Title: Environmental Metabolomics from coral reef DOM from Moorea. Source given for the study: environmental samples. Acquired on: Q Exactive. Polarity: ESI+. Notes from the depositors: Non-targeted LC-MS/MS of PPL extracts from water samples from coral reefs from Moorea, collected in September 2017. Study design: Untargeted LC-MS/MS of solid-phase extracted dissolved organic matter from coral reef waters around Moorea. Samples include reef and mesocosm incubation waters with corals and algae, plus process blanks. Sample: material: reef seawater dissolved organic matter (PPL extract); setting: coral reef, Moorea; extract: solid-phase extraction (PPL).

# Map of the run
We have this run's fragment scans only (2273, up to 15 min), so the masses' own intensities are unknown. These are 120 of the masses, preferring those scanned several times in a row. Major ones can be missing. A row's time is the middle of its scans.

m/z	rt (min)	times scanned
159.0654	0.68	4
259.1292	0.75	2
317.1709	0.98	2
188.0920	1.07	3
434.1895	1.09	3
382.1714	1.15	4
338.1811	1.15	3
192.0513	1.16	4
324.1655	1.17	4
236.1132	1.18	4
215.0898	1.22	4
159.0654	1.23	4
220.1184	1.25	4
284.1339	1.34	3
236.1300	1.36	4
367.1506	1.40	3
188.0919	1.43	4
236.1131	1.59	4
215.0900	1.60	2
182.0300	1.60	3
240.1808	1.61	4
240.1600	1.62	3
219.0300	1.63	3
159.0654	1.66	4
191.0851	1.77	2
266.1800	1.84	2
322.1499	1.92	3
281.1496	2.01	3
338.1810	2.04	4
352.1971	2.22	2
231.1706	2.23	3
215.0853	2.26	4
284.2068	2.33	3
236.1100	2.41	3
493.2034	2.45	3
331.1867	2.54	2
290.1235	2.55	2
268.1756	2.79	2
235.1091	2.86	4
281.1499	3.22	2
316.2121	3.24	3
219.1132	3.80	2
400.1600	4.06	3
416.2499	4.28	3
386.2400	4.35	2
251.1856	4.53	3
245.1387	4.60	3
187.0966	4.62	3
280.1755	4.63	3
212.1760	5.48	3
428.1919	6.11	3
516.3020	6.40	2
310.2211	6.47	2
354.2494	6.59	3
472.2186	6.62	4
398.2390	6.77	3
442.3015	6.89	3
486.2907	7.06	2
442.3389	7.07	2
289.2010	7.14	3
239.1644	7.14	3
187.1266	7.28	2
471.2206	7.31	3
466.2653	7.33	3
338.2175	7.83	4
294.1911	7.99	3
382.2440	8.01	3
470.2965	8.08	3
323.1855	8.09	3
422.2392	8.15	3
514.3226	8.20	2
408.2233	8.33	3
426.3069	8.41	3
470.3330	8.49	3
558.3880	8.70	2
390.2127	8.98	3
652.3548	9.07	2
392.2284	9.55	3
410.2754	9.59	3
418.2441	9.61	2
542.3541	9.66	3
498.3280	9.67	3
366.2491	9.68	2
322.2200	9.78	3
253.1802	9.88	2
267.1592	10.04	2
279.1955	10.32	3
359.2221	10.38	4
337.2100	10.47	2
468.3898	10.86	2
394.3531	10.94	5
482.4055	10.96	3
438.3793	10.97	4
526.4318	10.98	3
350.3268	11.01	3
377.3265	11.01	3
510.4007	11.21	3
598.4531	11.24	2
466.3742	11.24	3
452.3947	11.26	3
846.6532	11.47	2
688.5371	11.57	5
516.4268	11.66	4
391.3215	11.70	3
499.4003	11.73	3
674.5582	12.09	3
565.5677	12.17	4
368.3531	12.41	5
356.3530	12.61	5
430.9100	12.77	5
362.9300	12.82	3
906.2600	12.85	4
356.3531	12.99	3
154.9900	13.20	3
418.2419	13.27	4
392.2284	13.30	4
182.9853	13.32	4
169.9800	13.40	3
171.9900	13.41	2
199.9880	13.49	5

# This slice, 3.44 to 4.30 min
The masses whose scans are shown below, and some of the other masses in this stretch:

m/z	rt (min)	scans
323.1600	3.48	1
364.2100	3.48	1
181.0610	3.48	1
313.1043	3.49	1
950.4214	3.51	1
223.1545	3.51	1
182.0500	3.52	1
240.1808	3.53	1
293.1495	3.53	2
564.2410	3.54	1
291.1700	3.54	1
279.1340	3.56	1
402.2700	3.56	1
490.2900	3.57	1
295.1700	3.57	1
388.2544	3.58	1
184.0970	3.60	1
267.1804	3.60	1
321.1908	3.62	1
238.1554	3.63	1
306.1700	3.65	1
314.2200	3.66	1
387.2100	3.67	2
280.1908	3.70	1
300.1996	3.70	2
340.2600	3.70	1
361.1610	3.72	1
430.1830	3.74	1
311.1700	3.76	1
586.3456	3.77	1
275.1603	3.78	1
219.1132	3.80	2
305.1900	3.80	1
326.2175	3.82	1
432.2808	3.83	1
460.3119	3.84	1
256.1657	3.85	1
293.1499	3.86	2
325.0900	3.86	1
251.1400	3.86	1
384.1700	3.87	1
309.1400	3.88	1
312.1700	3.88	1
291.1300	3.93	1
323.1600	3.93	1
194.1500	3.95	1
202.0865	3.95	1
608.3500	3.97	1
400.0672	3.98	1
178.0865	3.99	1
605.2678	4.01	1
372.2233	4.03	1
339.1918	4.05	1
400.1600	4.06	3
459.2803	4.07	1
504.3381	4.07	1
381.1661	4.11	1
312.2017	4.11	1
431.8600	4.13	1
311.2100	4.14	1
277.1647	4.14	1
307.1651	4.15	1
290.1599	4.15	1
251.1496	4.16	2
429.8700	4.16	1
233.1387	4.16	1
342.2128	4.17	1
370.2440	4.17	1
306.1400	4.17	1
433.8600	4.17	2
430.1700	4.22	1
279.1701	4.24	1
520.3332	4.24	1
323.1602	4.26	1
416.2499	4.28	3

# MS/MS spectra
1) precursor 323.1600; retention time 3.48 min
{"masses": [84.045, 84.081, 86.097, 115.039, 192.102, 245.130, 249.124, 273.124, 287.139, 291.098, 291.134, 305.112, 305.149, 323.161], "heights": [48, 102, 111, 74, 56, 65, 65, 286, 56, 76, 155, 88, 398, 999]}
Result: The ion is C16H23N2O5+. Confidence 0.99.
Peaks: 84.045: C4H6NO+; 84.081: C5H10N+; 86.097: C5H12N+; 115.039: C5H7O3+; 192.102: C11H14NO2+ loss of C5H9NO3; 249.124: C13H17N2O3+ loss of C3H6O2; 273.124: C15H17N2O3+; 287.139: C16H19N2O3+ loss of 2 H2O; 291.134: C15H19N2O4+ loss of CH4O; 305.149: C16H21N2O4+ loss of H2O; 323.161: C16H23N2O5+ precursor

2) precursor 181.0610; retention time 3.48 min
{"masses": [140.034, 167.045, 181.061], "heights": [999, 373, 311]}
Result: The ion is C8H9N2O3+. Confidence 1.00.
Peaks: 140.034: C6H6NO3+ loss of C2H3N; 167.045: C7H7N2O3+ loss of CH2; 181.061: C8H9N2O3+ precursor

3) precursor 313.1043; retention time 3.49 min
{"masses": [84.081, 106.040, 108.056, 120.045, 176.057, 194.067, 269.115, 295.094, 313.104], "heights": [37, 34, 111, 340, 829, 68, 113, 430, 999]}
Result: [M+H]+, C14H12N6O3, Nc1nc(=O)c2nc(CNc3ccc(C(=O)O)cc3)cnc2[nH]1, Pteroic acid [level 2].
Peaks: 106.040: C5H4N3+; 108.056: C5H6N3+; 120.045: C7H6NO+ loss of C7H7N5O2; 176.057: C7H6N5O+ (piece *Cc1cnc2[nH]c(N)nc(=O)c2n1); 194.067: C7H8N5O2+ loss of C7H5NO; 269.115: C13H13N6O+ loss of CO2; 295.094: C14H11N6O2+ loss of H2O; 313.104: C14H13N6O3+ precursor

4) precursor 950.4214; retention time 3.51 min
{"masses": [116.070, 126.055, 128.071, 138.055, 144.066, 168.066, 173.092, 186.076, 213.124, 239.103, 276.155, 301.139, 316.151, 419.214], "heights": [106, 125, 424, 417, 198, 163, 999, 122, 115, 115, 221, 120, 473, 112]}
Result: Likely formula C39H63N7O20 ([M+H]+, ion C39H64N7O20+). Confidence 0.99.
Peaks: 116.070: C5H10NO2+; 126.055: C6H8NO2+; 128.071: C6H10NO2+; 138.055: C7H8NO2+; 144.066: C6H10NO3+; 168.066: C8H10NO3+; 173.092: C7H13N2O3+; 186.076: C8H12NO4+; 213.124: C10H17N2O3+; 239.103: C11H15N2O4+; 276.155: C11H22N3O5+; 301.139: C13H21N2O6+; 316.151: C13H22N3O6+

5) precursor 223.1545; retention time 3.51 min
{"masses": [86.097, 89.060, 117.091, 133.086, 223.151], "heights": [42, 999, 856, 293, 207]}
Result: The ion is C10H23O5+. Confidence 1.00.
Peaks: 89.060: C4H9O2+ loss of C6H14O3; 117.091: C6H13O2+ loss of C4H10O3; 133.086: C6H13O3+ loss of C4H10O2

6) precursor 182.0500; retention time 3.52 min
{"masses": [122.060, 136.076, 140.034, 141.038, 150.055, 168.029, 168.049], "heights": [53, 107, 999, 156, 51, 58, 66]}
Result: By mass alone: 136.076 C8H10NO+, 122.060 C7H8NO+.

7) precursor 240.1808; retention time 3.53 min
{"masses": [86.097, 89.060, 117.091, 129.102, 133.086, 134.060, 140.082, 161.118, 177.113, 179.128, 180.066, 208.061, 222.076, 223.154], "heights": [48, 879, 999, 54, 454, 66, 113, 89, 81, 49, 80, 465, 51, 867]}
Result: Tentatively 3,6,9,12-Tetraoxatetradecan-1-ol, CCOCCOCCOCCOCCO (C10H22O5, [M+NH4]+). Confidence 0.67. Class: Organooxygen compounds.
Peaks: 89.060: C4H9O2+; 117.091: C6H13O2+; 161.118: C8H17O3+; 177.113: C8H17O4+; 179.128: C8H19O4+ loss of C2H7NO; 223.154: C10H23O5+ loss of NH3
Structure candidates for C10H22O5 [M+NH4]+, most likely first: 3,6,9,12-Tetraoxatetradecan-1-ol, CCOCCOCCOCCOCCO: 0.67; other: 0.33

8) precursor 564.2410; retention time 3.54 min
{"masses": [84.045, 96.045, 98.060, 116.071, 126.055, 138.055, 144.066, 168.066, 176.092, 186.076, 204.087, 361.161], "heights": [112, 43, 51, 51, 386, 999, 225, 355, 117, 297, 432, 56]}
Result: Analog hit: (NAG)(anNAM)-A | CC(=O)NC1C(OC2C3COC(O3)C(NC(C)=O)C2OC(C)C(=O)NC(C)C(=O)O)OC(CO)C(O)C1O | [M+H]+ | delta +14.0157 | +CH2. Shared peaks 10, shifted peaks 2. Likely C23H37N3O13, observed as [M+H]+. Reads as one more CH2 (methylated form or homolog). The formula is firmer than the structure.
Peaks: 84.045: C4H6NO+; 98.060: C5H8NO+; 126.055: C6H8NO2+; 138.055: C7H8NO2+; 144.066: C6H10NO3+; 168.066: C8H10NO3+; 186.076: C8H12NO4+; 204.087: C8H14NO5+; 361.161: C15H25N2O8+

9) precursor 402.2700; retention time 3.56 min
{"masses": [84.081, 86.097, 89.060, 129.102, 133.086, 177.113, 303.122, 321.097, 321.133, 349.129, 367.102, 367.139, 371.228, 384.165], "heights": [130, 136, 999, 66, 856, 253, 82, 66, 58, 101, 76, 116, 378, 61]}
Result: Likely formula C17H36O9 ([M+NH4]+, ion C17H40NO9+). Confidence 0.94.
Peaks: 89.060: C4H9O2+; 133.086: C6H13O3+; 177.113: C8H17O4+; 371.228: C16H35O9+ loss of CH5N

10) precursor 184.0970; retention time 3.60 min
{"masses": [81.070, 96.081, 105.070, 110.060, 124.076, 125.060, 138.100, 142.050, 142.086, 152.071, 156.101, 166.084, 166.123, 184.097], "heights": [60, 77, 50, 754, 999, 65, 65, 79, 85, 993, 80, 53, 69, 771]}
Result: Likely formula C9H13NO3 ([M+H]+, ion C9H14NO3+). Confidence 0.81.
Peaks: 81.070: C6H9+ loss of C3H5NO3; 96.081: C6H10N+ loss of C3H4O3; 105.070: C8H9+ loss of CH5NO3; 110.060: C6H8NO+ loss of C3H6O2; 124.076: C7H10NO+ loss of C2H4O2; 125.060: C7H9O2+ loss of C2H5NO; 142.050: C6H8NO3+ loss of C3H6; 142.086: C7H12NO2+ loss of C2H2O; 152.071: C8H10NO2+ loss of CH4O; 184.097: C9H14NO3+ precursor

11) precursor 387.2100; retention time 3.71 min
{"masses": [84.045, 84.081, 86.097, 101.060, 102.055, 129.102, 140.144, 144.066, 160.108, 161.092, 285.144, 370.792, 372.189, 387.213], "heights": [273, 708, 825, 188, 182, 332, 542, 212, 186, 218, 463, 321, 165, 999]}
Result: By mass alone: 161.092 C6H13N2O3+, 160.108 C6H14N3O2+, 144.066 C6H10NO3+, 140.144 C9H18N+, 129.102 C6H13N2O+, 102.055 C4H8NO2+, 101.060 C5H9O2+, 86.097 C5H12N+, 84.081 C5H10N+, 84.045 C4H6NO+.

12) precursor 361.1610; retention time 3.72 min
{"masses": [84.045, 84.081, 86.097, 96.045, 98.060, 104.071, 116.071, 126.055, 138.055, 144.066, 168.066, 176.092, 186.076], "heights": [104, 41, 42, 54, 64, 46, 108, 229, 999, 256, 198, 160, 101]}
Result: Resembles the [M+H]+ spectrum of (anNAM)-A (CC(=O)NC1C2OCC(O2)C(O)C1OC(C)C(=O)NC(C)C(=O)O, m/z 347.1449); the precursor differs by +CH2. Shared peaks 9, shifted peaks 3. So [M+H]+ of C15H24N2O8. Treat the relationship as a lead only.
Peaks: 84.045: C4H6NO+; 84.081: C5H10N+; 86.097: C5H12N+; 98.060: C5H8NO+; 104.071: C4H10NO2+; 126.055: C6H8NO2+; 138.055: C7H8NO2+; 144.066: C6H10NO3+; 168.066: C8H10NO3+ loss of C7H15NO5; 176.092: C7H14NO4+ loss of C8H11NO4; 186.076: C8H12NO4+ loss of C7H13NO4

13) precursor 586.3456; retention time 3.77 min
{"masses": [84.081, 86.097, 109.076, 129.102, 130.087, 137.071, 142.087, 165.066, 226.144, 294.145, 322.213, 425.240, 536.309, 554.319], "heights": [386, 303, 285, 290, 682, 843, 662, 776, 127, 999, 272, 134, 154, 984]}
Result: Losses from the precursor: CH4O to 554.319. Candidate ion formulas, none certain: C27H48N5O9+, score 0.85. Top candidate: [M+H]+ of C27H47N5O9. Assuming C27H48N5O9+: peaks explained: 554.319 C26H44N5O8+, 536.309 C26H42N5O7+, 425.240 C20H33N4O6+, 322.213 C17H28N3O3+, 294.145 C14H20N3O4+, 226.144 C12H20NO3+, 165.066 C8H9N2O2+, 142.087 C7H12NO2+, 137.071 C7H9N2O+, 130.087 C6H12NO2+, 129.102 C6H13N2O+, 109.076 C6H9N2+, 86.097 C5H12N+, 84.081 C5H10N+.

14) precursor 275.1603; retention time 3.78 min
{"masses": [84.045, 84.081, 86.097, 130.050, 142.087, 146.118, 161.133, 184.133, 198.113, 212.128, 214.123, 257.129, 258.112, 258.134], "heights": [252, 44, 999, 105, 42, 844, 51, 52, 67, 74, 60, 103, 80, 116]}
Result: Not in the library, but it fragments like gamma-Glutamylleucine (CC(C)CC(N=C(O)CCC(N)C(=O)O)C(=O)O) offset by +14.0157 = +CH2. 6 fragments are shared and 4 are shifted. That gives C12H22N2O5 ([M+H]+). Reads as one more CH2 (methylated form or homolog). Treat the relationship as a lead only.
Peaks: 84.045: C4H6NO+ loss of C8H17NO4; 86.097: C5H12N+ loss of C7H11NO5; 130.050: C5H8NO3+ loss of C7H15NO2; 146.118: C7H16NO2+ loss of C5H7NO3; 184.133: C10H18NO2+ loss of C2H5NO3; 198.113: C10H16NO3+ loss of C2H7NO2; 212.128: C11H18NO3+ loss of CH5NO2; 258.134: C12H20NO5+ loss of NH3

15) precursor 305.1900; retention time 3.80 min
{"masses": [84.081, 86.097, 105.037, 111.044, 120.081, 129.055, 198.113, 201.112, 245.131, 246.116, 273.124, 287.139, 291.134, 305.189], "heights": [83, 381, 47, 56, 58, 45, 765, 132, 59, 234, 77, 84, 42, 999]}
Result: Losses from the precursor: C3H9N to 246.116. By mass alone: 129.055 C6H9O3+, 86.097 C5H12N+, 84.081 C5H10N+. Candidate ion formulas, none certain: C14H29N2O3S+, score 0.09.

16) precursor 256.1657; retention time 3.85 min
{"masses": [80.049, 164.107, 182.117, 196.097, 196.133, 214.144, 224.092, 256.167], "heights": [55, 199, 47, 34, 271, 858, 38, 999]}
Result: Likely formula C12H21N3O3 ([M+H]+, ion C12H22N3O3+). Confidence 0.87.
Peaks: 80.049: C5H6N+ loss of C7H16N2O3; 164.107: C10H14NO+ loss of C2H8N2O2; 182.117: C10H16NO2+ loss of C2H6N2O; 196.097: C10H14NO3+ loss of C2H8N2; 196.133: C11H18NO2+ loss of CH4N2O; 214.144: C11H20NO3+ loss of CH2N2; 256.167: C12H22N3O3+ precursor

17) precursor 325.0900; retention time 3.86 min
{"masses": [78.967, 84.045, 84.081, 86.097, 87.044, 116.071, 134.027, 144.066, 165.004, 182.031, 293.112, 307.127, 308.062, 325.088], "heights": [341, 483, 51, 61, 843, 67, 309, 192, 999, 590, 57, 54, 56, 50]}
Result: Likely formula C11H20N2O5S2 ([M+H]+, ion C11H21N2O5S2+). Confidence 0.82.
Peaks: 78.967: CH3S2+; 84.045: C4H6NO+; 84.081: C5H10N+; 86.097: C5H12N+; 87.044: C4H7O2+; 116.071: C5H10NO2+; 134.027: C4H8NO2S+ loss of C7H13NO3S; 144.066: C6H10NO3+ loss of C5H11NO2S2; 165.004: C5H9O2S2+ loss of C6H12N2O3; 182.031: C5H12NO2S2+ loss of C6H9NO3; 308.062: C11H18NO5S2+ loss of NH3; 325.088: C11H21N2O5S2+ precursor

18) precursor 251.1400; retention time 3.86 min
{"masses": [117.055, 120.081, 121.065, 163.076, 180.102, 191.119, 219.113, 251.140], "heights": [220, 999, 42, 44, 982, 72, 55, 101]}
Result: [M+H]+ of C13H18N2O3; a weak lead is COC(=O)C(Cc1ccccc1)NC(=O)C(C)N or something close to it. Confidence 0.63.
Peaks: 117.055: C5H9O3+ loss of C8H10N2; 120.081: C8H10N+ loss of C5H9NO3; 121.065: C8H9O+ loss of C5H10N2O2; 163.076: C10H11O2+ loss of C3H8N2O; 180.102: C10H14NO2+ loss of C3H5NO; 191.119: C11H15N2O+ loss of C2H4O2; 219.113: C12H15N2O2+ loss of CH4O; 251.140: C13H19N2O3+ precursor

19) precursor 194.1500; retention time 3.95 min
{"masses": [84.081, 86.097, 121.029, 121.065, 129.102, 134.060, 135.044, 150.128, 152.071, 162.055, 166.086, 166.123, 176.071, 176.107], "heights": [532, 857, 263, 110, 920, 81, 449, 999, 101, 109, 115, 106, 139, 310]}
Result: By mass alone: 86.097 C5H12N+, 84.081 C5H10N+.

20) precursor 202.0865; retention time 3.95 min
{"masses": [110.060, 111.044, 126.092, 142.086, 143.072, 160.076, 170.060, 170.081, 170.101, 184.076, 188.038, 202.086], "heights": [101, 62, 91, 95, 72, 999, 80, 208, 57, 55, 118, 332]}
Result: The ion is C12H12NO2+. Confidence 0.99.
Peaks: 110.060: C6H8NO+ loss of C6H4O; 111.044: C6H7O2+ loss of C6H5N; 160.076: C10H10NO+ loss of C2H2O; 170.060: C11H8NO+ loss of CH4O; 184.076: C12H10NO+ loss of H2O; 202.086: C12H12NO2+ precursor

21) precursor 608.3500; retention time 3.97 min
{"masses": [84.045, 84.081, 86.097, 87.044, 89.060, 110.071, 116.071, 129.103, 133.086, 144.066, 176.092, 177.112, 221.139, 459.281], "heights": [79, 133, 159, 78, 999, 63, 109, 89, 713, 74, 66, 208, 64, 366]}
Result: Likely formula C25H50O15 ([M+NH4]+, ion C25H54NO15+). Confidence 0.89.
Peaks: 87.044: C4H7O2+; 89.060: C4H9O2+; 133.086: C6H13O3+; 176.092: C7H14NO4+; 177.112: C8H17O4+; 221.139: C10H21O5+; 459.281: C20H43O11+ loss of C5H11NO4
Structure candidates for C25H50O15 [M+NH4]+, most likely first: OCCOCCOCCOCCOCCOCCOCCOCCOCCOCCOC1OCC(O)C(O)C1O (in silico): 0.13; OCCOCCOCCOCCOCCOCCOCCOCCOCCOCCOC1OC(CO)C(O)C1O (in silico): 0.06; O=C(O)OCCOCCOCCOCCOCCOCCOCCOCCOCCOCCOCCOCCO: 0.04; other: 0.77

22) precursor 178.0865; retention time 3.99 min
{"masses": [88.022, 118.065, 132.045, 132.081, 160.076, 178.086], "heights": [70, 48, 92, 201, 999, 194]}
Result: Likely formula C10H11NO2 ([M+H]+, ion C10H12NO2+). Confidence 0.90.
Peaks: 118.065: C8H8N+ loss of C2H4O2; 132.045: C8H6NO+ loss of C2H6O; 132.081: C9H10N+ loss of CH2O2; 160.076: C10H10NO+ loss of H2O; 178.086: C10H12NO2+ precursor
Structure candidates for C10H11NO2 [M+H]+, most likely first: 3-(2-hydroxyethyl)-1,3-dihydroindol-2-one, O=C1Nc2ccccc2C1CCO: 0.09; 3-hydroxy-1,3,4,5-tetrahydro-1-benzazepin-2-one, O=C1Nc2ccccc2CCC1O: 0.08; 3a-Hydroxyfuroindoline, OC12CCOC1Nc1ccccc12: 0.04; CC1c2ccccc2NC(=O)C1O (in silico): 0.03; other: 0.76

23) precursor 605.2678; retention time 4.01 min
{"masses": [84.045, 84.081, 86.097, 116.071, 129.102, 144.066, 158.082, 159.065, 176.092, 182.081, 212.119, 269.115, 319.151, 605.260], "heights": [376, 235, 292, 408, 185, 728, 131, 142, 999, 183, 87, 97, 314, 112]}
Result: Likely formula C25H40N4O13 ([M+H]+, ion C25H41N4O13+). Confidence 0.95.
Peaks: 84.045: C4H6NO+; 84.081: C5H10N+; 86.097: C5H12N+; 116.071: C5H10NO2+; 129.102: C6H13N2O+; 144.066: C6H10NO3+; 158.082: C7H12NO3+; 159.065: C7H11O4+; 176.092: C7H14NO4+; 182.081: C9H12NO3+; 212.119: C13H14N3+; 269.115: C12H17N2O5+
Structure candidates for C25H40N4O13 [M+H]+, most likely first: COC(=O)CCC(NC(=O)CCC(NC(=O)CCC(NC(=O)CCC(N)C(=O)OC)C(=O)OC)C(=O)OC)C(=O)OC (in silico): 0.15; other: 0.85

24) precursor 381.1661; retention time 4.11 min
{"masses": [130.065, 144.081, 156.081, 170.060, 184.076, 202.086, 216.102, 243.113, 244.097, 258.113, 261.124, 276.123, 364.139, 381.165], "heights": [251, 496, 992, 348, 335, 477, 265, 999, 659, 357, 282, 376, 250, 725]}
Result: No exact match. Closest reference: 1-beta-D-Glucopyranosyl-L-tryptophan, NC(Cc1cn(C2OC(CO)C(O)C(O)C2O)c2ccccc12)C(=O)O ([M+H]+ 367.1500), shifted by +14.0157 (+CH2). (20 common, 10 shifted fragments) So [M+H]+ of C18H24N2O7. The formula is firmer than the structure.
Peaks: 130.065: C9H8N+; 144.081: C10H10N+; 156.081: C11H10N+; 170.060: C11H8NO+; 184.076: C12H10NO+ loss of C6H15NO6; 202.086: C12H12NO2+ loss of C6H13NO5; 216.102: C13H14NO2+ loss of C5H11NO5; 243.113: C14H15N2O2+ loss of C4H10O5; 244.097: C14H14NO3+ loss of C4H11NO4; 258.113: C15H16NO3+ loss of C3H9NO4; 276.123: C15H18NO4+ loss of C3H7NO3; 381.165: C18H25N2O7+ precursor

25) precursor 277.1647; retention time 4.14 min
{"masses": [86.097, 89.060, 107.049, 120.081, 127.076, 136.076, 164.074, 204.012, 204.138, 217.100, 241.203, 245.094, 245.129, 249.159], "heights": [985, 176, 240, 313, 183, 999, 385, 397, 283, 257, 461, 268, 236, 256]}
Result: By mass alone: 136.076 C8H10NO+, 127.076 C7H11O2+, 120.081 C8H10N+, 89.060 C4H9O2+, 86.097 C5H12N+.

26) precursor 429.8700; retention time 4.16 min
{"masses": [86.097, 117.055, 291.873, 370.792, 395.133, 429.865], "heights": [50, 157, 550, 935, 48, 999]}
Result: By mass alone: 117.055 C5H9O3+, 86.097 C5H12N+.

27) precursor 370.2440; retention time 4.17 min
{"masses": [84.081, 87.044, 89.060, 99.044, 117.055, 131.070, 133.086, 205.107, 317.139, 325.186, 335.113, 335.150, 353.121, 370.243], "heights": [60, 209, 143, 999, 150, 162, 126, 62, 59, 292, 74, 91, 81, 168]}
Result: Likely formula C16H32O8 ([M+NH4]+, ion C16H36NO8+). This scan alone may not settle the call. Confidence 0.90.
Peaks: 87.044: C4H7O2+; 89.060: C4H9O2+; 99.044: C5H7O2+; 117.055: C5H9O3+; 131.070: C6H11O3+; 133.086: C6H13O3+; 325.186: C14H29O8+ loss of C2H7N; 370.243: C16H36NO8+ precursor

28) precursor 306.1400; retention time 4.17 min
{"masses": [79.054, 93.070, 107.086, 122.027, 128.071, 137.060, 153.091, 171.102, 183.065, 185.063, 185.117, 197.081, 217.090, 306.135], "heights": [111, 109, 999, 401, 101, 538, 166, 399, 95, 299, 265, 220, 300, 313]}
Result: By mass alone: 93.070 C7H9+, 79.054 C6H7+.

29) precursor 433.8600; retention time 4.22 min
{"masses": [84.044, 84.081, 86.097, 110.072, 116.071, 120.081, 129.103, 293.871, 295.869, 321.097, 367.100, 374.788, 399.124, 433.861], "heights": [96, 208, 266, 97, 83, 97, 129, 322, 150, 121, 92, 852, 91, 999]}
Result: By mass alone: 129.103 C6H13N2O+, 120.081 C8H10N+, 116.071 C5H10NO2+, 110.072 C5H8N3+, 86.097 C5H12N+, 84.081 C5H10N+, 84.044 C4H6NO+.

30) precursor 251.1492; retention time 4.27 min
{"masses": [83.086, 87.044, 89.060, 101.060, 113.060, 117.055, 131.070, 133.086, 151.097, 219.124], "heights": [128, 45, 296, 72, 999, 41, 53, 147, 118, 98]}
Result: Likely formula C11H22O6 ([M+H]+, ion C11H23O6+). Confidence 0.98.
Peaks: 83.086: C6H11+ loss of C5H12O6; 87.044: C4H7O2+ loss of C7H16O4; 89.060: C4H9O2+ loss of C7H14O4; 101.060: C5H9O2+ loss of C6H14O4; 113.060: C6H9O2+; 117.055: C5H9O3+ loss of C6H14O3; 131.070: C6H11O3+ loss of C5H12O3; 133.086: C6H13O3+ loss of C5H10O3; 151.097: C6H15O4+ loss of C5H8O2; 219.124: C10H19O5+ loss of CH4O

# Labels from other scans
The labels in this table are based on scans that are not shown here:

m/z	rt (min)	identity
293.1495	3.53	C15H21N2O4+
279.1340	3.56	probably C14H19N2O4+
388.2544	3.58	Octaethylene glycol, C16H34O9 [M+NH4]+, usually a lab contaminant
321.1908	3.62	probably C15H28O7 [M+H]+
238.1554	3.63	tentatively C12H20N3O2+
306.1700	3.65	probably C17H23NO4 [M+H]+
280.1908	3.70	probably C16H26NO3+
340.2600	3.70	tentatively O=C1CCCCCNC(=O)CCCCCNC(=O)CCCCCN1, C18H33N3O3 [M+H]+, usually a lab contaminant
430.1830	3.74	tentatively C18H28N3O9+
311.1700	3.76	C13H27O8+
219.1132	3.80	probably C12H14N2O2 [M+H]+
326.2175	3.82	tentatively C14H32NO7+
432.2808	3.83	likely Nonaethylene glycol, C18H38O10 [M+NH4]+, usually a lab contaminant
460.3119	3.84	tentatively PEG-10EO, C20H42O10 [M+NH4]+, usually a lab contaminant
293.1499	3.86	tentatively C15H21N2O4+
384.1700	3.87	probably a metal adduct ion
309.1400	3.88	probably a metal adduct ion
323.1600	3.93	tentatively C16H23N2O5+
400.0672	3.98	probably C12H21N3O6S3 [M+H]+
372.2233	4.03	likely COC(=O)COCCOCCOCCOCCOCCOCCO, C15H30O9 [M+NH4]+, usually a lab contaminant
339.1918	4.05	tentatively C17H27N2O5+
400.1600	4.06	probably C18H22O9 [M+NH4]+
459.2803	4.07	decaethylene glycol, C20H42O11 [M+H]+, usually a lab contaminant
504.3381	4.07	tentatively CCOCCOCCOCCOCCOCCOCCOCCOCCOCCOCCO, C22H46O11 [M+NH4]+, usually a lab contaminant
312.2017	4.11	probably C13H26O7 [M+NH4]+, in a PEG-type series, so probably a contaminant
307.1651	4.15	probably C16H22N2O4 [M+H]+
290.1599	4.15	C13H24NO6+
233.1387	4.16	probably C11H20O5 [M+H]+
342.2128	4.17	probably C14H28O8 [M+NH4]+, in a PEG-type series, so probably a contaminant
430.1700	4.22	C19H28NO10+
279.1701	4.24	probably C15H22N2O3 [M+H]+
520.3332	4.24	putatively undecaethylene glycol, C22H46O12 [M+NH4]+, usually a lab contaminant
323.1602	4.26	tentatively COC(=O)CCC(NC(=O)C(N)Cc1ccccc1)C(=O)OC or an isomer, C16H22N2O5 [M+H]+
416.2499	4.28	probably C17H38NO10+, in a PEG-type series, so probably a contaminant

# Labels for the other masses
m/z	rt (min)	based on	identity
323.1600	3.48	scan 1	C16H23N2O5+
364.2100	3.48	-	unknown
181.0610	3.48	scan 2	C8H9N2O3+
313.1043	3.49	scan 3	putatively Pteroic acid, C14H12N6O3 [M+H]+
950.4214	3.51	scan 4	probably C39H63N7O20 [M+H]+
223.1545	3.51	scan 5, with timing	probably [M+H]+ of the molecule that gives 240.1808 (tentatively 3,6,9,12-Tetraoxatetradecan-1-ol), usually a lab contaminant
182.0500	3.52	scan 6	unknown
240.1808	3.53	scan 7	tentatively 3,6,9,12-Tetraoxatetradecan-1-ol, C10H22O5 [M+NH4]+, usually a lab contaminant
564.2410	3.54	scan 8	probably C23H37N3O13 [M+H]+
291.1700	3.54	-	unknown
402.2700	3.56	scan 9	probably C17H36O9 [M+NH4]+
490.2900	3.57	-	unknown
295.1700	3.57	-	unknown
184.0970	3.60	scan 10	probably C9H13NO3 [M+H]+
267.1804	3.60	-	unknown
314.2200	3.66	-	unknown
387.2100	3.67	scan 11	unknown
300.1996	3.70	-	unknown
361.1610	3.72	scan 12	probably C15H24N2O8 [M+H]+
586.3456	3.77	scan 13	unknown
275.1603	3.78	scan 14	probably C12H22N2O5 [M+H]+
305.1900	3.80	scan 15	unknown
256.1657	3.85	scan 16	probably C12H21N3O3 [M+H]+
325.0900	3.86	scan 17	probably C11H20N2O5S2 [M+H]+
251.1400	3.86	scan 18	tentatively COC(=O)C(Cc1ccccc1)NC(=O)C(C)N or an isomer, C13H18N2O3 [M+H]+
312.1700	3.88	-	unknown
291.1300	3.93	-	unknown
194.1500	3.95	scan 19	unknown
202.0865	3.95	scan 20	C12H12NO2+
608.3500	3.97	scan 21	probably C25H50O15 [M+NH4]+
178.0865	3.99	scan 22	probably C10H11NO2 [M+H]+
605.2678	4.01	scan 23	probably C25H40N4O13 [M+H]+
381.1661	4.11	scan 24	probably C18H24N2O7 [M+H]+
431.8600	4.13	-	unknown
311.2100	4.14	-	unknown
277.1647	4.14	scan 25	unknown
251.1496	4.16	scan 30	probably C11H22O6 [M+H]+
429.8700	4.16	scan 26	unknown
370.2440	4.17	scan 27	probably C16H32O8 [M+NH4]+
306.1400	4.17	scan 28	unknown
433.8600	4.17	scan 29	unknown

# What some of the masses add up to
- At 3.53 min, 2 masses probably come from one molecule, tentatively 3,6,9,12-Tetraoxatetradecan-1-ol (C10H22O5), usually a lab contaminant: 240.1808 [M+NH4]+ and 223.1545 [M+H]+.